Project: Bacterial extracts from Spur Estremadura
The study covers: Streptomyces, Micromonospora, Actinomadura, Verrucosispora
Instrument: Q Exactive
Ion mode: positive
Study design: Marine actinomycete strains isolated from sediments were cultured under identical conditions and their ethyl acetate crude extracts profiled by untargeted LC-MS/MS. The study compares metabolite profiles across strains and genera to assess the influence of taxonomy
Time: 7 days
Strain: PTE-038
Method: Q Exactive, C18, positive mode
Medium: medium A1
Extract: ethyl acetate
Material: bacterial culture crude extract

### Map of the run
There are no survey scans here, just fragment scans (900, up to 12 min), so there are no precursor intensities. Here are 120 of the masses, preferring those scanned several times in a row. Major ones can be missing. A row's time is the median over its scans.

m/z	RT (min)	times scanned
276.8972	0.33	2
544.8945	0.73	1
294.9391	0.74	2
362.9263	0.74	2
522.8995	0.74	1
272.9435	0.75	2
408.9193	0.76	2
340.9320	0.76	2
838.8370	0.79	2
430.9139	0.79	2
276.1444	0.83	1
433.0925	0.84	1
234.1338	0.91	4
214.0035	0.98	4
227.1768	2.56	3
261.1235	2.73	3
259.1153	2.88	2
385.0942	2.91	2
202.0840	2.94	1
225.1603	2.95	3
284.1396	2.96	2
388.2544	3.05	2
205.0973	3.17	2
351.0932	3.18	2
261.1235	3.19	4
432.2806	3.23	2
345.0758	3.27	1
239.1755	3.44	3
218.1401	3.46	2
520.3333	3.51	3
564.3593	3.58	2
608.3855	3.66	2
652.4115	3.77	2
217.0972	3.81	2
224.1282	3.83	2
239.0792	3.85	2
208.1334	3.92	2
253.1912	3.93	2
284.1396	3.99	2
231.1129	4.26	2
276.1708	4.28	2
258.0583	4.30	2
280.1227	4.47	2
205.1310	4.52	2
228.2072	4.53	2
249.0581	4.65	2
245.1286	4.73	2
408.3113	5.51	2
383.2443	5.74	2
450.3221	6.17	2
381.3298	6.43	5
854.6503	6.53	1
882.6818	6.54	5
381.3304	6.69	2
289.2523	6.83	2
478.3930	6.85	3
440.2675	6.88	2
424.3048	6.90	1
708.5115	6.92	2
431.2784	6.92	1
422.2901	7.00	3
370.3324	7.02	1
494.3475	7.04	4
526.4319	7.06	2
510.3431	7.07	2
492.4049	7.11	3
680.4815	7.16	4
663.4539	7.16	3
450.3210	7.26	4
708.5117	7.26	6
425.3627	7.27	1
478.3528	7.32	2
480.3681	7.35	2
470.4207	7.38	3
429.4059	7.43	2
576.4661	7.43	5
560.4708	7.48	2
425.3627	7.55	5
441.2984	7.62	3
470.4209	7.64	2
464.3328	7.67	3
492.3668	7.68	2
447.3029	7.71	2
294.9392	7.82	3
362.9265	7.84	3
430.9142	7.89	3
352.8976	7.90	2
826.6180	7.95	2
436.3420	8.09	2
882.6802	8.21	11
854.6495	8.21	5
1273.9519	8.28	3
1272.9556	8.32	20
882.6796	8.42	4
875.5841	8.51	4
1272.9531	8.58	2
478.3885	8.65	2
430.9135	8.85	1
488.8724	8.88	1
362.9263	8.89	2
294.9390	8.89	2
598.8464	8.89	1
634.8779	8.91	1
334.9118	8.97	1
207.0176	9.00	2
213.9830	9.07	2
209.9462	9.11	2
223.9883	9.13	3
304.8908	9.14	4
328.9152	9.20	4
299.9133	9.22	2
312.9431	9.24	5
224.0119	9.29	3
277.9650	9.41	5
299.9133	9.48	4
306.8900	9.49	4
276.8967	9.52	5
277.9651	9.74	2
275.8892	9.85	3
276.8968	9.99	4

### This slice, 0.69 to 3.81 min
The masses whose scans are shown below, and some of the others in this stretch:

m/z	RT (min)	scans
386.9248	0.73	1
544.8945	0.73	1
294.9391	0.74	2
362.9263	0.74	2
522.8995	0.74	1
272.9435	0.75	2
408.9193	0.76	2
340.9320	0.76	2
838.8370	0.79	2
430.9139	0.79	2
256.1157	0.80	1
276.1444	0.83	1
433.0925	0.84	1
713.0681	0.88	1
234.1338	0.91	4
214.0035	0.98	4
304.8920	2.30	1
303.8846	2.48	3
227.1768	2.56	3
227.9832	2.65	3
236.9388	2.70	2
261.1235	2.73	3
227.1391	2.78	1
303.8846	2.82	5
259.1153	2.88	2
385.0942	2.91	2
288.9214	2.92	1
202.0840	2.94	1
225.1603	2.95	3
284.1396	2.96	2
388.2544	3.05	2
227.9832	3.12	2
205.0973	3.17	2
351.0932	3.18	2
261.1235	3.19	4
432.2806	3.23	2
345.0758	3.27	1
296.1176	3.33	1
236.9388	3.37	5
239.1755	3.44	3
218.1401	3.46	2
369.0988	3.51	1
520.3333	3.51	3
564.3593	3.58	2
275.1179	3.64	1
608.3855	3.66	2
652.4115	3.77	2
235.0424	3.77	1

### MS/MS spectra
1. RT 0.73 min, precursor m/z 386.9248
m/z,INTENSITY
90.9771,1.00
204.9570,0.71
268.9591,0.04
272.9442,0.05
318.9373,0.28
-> Likely inorganic or metal-containing ion. Estimated probability 0.80.

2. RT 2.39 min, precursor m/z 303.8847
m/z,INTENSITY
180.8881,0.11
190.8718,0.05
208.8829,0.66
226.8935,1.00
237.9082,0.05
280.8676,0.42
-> Likely inorganic or metal-containing ion. Estimated probability 0.80.

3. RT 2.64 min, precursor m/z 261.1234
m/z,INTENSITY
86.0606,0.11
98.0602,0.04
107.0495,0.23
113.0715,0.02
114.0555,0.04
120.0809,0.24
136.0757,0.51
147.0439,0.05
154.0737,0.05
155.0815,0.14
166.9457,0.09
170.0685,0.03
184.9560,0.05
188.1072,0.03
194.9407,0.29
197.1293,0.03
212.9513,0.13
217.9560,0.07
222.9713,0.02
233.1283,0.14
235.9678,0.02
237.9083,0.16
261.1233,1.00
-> Losses from the precursor: CO to 233.1283. Tentatively cyclo(tyrosyl-prolyl), O=C1NC(Cc2ccc(O)cc2)C(=O)N2CCCC12 or a related isomer (C14H16N2O3, [M+H]+). Estimated probability 0.65. Likely class: Carboxylic acids and derivatives.

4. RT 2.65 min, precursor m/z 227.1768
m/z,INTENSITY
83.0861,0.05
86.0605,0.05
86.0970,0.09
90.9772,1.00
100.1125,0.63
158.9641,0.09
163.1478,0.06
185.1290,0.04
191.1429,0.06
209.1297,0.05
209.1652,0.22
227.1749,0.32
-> Ion formula probably C12H23N2O2+. A better scan would help confirm this.

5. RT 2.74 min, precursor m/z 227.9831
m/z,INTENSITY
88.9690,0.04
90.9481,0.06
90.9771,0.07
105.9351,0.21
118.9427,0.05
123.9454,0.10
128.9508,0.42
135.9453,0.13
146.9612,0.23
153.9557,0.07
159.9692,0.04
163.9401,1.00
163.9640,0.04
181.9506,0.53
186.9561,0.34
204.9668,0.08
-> Likely inorganic or metal-containing ion. Estimated probability 0.80.

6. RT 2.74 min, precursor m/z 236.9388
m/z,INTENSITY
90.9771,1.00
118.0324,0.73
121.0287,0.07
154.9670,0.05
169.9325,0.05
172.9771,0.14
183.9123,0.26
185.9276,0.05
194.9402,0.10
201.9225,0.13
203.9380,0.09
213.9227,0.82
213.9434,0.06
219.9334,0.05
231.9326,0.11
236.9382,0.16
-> Likely inorganic or metal-containing ion. Estimated probability 0.80.

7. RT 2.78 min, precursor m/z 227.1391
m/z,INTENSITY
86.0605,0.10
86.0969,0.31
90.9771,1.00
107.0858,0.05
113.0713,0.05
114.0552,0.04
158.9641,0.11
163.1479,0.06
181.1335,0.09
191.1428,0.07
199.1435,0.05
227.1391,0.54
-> Ion C11H19N2O3+, likely [M+H]+ of C11H18N2O3; structure open. Much of the strong signal is not assigned to this ion.

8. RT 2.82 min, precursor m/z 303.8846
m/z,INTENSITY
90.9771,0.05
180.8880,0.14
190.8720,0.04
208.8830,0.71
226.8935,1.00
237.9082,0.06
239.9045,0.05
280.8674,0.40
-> Likely inorganic or metal-containing ion. Estimated probability 0.80.

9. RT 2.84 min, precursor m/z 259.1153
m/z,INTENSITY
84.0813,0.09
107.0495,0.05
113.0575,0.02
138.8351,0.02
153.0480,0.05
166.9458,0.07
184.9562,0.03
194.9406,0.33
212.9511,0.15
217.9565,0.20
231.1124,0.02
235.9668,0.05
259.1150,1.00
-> Likely inorganic or metal-containing ion. Estimated probability 0.80.

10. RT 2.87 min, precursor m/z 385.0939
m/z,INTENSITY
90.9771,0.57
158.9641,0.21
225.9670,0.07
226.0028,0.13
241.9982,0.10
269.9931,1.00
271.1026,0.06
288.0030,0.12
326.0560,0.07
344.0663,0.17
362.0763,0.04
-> Reads as iron adduct ion (FeC16H25O7+). Estimated probability 0.58.

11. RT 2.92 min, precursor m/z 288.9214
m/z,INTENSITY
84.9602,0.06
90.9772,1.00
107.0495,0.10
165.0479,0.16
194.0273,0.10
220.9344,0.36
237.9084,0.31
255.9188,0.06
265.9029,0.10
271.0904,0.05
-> Likely inorganic or metal-containing ion. Estimated probability 0.80.

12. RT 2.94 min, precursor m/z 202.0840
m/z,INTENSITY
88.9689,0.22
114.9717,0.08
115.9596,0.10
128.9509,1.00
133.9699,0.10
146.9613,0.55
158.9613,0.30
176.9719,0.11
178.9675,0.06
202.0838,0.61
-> Likely inorganic or metal-containing ion. Estimated probability 0.80.

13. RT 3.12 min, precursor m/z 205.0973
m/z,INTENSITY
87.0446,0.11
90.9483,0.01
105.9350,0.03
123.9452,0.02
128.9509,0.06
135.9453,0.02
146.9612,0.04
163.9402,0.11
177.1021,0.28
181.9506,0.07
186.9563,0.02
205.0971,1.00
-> Ion formula C11H13N2O2+; adduct and structure open. Estimated probability 0.92.

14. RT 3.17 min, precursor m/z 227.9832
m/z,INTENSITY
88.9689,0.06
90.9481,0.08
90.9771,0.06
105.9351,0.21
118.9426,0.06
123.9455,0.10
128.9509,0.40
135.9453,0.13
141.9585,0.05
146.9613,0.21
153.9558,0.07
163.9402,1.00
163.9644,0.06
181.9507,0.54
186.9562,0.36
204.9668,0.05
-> Likely inorganic or metal-containing ion. Estimated probability 0.80.

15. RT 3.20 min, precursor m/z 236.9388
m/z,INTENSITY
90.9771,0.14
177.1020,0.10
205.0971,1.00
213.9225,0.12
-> Likely inorganic or metal-containing ion. Estimated probability 0.80.

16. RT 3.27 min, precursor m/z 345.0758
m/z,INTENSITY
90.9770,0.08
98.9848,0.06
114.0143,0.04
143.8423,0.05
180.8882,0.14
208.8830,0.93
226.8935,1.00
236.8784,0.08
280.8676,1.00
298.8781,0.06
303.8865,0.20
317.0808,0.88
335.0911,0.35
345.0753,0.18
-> Likely inorganic or metal-containing ion. Estimated probability 0.80.

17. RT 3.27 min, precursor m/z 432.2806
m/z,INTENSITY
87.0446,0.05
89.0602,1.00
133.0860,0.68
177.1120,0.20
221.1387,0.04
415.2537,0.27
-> Losses from the precursor: NH3 to 415.2537. Likely Nonaethylene glycol, OCCOCCOCCOCCOCCOCCOCCOCCOCCO (C18H38O10, [M+NH4]+). Estimated probability 0.88. Likely class: Organooxygen compounds.
Possible structures for C18H38O10 [M+NH4]+ (probability):
- Nonaethylene glycol, OCCOCCOCCOCCOCCOCCOCCOCCOCCO 0.88
- other 0.12

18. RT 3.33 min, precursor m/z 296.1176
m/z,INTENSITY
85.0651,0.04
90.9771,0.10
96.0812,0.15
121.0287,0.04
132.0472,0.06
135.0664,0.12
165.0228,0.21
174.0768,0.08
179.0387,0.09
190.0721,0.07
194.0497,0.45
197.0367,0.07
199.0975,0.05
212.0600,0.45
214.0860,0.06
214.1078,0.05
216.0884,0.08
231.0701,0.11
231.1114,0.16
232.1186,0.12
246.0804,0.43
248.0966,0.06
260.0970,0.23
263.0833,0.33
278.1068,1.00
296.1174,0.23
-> Losses from the precursor: H2O to 278.1068, 2 H2O to 260.0970. Ion formula probably C12H18N5O2S+. Estimated probability 0.81.

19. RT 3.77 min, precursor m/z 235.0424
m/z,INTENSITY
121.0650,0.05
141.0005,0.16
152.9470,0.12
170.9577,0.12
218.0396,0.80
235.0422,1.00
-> Ion formula probably C12H11O3S+. Estimated probability 0.76.

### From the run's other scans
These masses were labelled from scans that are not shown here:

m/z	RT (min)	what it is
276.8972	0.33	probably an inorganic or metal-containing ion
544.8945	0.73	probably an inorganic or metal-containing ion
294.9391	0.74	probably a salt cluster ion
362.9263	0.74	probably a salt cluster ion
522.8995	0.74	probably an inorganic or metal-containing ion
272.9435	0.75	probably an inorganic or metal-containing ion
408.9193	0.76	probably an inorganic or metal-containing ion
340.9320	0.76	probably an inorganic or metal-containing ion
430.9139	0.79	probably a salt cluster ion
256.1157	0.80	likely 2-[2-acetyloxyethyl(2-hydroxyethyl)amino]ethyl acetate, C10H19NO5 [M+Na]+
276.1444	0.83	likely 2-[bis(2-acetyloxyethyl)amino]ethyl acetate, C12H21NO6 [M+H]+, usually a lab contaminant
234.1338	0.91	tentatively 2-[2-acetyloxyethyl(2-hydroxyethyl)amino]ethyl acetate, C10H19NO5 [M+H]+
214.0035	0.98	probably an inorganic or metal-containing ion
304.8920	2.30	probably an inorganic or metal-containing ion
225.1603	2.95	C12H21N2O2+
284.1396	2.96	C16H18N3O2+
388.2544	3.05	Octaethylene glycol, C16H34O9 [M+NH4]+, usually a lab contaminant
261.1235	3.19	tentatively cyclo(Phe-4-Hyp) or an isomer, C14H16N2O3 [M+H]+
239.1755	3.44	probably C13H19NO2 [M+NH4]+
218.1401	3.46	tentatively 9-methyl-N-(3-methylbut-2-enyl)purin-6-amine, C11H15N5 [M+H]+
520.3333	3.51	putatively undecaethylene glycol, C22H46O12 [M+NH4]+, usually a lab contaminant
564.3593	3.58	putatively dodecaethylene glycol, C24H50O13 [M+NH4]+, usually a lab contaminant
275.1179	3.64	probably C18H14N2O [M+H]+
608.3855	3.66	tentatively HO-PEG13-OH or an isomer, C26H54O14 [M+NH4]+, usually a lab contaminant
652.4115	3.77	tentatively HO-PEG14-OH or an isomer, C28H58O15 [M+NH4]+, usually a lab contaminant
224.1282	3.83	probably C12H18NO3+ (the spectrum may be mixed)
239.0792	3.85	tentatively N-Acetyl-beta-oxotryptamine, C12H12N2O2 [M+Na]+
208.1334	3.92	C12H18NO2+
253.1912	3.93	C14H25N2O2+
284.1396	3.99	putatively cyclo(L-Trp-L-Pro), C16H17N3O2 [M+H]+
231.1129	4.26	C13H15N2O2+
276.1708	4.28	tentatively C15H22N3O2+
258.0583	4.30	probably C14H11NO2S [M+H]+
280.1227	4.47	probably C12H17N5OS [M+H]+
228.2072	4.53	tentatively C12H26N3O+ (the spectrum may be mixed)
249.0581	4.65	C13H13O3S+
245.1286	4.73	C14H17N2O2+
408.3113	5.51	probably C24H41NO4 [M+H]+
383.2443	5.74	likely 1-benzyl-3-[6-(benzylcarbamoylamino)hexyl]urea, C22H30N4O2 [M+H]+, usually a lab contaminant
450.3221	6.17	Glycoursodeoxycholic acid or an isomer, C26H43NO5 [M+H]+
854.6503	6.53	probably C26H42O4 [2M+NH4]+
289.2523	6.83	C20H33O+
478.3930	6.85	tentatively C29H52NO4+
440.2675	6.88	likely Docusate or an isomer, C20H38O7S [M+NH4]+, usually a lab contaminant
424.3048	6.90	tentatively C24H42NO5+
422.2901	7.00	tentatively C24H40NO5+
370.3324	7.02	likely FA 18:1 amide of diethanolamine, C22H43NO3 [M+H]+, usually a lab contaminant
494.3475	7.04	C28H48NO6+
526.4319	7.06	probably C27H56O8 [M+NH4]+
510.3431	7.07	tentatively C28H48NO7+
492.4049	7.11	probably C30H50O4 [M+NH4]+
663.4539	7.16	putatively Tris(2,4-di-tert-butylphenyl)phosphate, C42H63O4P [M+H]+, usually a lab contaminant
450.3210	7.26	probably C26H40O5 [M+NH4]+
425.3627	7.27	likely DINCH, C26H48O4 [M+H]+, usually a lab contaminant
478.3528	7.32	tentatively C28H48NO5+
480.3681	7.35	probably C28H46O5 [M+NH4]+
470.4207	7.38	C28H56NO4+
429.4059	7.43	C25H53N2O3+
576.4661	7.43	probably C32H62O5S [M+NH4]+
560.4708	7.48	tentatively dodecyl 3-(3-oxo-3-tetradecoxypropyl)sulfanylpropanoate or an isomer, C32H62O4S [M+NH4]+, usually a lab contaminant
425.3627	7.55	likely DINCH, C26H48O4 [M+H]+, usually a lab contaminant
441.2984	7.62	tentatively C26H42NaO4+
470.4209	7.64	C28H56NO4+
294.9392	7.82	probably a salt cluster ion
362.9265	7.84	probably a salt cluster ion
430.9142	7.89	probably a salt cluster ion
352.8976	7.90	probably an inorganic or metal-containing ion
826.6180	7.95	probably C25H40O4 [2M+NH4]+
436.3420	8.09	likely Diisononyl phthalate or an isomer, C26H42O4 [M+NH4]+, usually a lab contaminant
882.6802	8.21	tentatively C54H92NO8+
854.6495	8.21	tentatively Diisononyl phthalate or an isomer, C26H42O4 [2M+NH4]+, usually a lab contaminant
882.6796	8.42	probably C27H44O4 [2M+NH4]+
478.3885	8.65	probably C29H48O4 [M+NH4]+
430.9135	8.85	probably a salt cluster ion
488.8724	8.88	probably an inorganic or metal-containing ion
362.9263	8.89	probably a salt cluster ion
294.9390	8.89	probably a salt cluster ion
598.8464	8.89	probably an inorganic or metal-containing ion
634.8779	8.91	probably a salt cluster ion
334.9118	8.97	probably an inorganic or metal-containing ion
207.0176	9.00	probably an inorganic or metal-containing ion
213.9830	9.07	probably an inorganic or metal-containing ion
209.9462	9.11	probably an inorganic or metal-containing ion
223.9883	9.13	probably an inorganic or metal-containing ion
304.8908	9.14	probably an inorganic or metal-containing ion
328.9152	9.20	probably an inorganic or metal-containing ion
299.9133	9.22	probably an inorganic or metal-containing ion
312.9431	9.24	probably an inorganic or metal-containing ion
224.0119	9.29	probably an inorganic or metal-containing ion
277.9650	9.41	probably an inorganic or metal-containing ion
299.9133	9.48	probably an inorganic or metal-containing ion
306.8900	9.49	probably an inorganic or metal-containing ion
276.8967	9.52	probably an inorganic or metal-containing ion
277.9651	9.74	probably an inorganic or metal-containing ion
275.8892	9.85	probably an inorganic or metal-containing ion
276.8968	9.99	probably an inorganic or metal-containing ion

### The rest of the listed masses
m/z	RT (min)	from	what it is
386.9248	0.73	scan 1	probably an inorganic or metal-containing ion
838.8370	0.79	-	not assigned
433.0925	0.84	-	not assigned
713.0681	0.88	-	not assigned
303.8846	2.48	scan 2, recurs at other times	probably an inorganic or metal-containing ion (perhaps background, or a peak's tail)
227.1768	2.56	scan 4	tentatively C12H23N2O2+
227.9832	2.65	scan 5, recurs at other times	probably an inorganic or metal-containing ion (perhaps background, or a peak's tail)
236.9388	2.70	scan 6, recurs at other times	probably an inorganic or metal-containing ion (perhaps background, or a peak's tail)
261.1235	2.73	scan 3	tentatively cyclo(tyrosyl-prolyl) or an isomer, C14H16N2O3 [M+H]+
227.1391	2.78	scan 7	probably C11H18N2O3 [M+H]+ (the spectrum may be mixed)
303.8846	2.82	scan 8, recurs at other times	probably an inorganic or metal-containing ion (perhaps background, or a peak's tail)
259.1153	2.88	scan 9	probably an inorganic or metal-containing ion
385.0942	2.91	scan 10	probably an iron adduct ion
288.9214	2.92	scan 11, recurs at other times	probably an inorganic or metal-containing ion (perhaps background, or a peak's tail)
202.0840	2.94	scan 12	probably an inorganic or metal-containing ion
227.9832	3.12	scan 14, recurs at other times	probably an inorganic or metal-containing ion (perhaps background, or a peak's tail)
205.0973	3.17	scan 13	C11H13N2O2+
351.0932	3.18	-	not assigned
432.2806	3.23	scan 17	likely Nonaethylene glycol, C18H38O10 [M+NH4]+, usually a lab contaminant
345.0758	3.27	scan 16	probably an inorganic or metal-containing ion
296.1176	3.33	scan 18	tentatively C12H18N5O2S+
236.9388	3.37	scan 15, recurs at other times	probably an inorganic or metal-containing ion (perhaps background, or a peak's tail)
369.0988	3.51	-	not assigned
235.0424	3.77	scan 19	tentatively C12H11O3S+
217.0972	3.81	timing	probably [M+H]+ of the molecule that gives 239.0792 (tentatively N-Acetyl-beta-oxotryptamine)
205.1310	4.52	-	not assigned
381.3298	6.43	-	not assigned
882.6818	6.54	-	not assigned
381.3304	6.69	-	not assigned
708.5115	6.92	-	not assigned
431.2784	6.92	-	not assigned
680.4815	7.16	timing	probably [M+NH4]+ of the molecule that gives 663.4539 (putatively Tris(2,4-di-tert-butylphenyl)phosphate), usually a lab contaminant
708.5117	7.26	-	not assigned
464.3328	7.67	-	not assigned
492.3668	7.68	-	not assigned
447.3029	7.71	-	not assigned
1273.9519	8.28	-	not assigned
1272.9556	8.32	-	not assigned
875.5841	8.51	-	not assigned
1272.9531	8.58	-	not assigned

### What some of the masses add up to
- At 3.85 min, 2 masses probably come from one molecule, tentatively N-Acetyl-beta-oxotryptamine (C12H12N2O2): 239.0792 [M+Na]+ and 217.0972 [M+H]+.
- At 7.16 min, 2 masses probably come from one molecule, putatively Tris(2,4-di-tert-butylphenyl)phosphate (C42H63O4P), usually a lab contaminant: 663.4539 [M+H]+ and 680.4815 [M+NH4]+.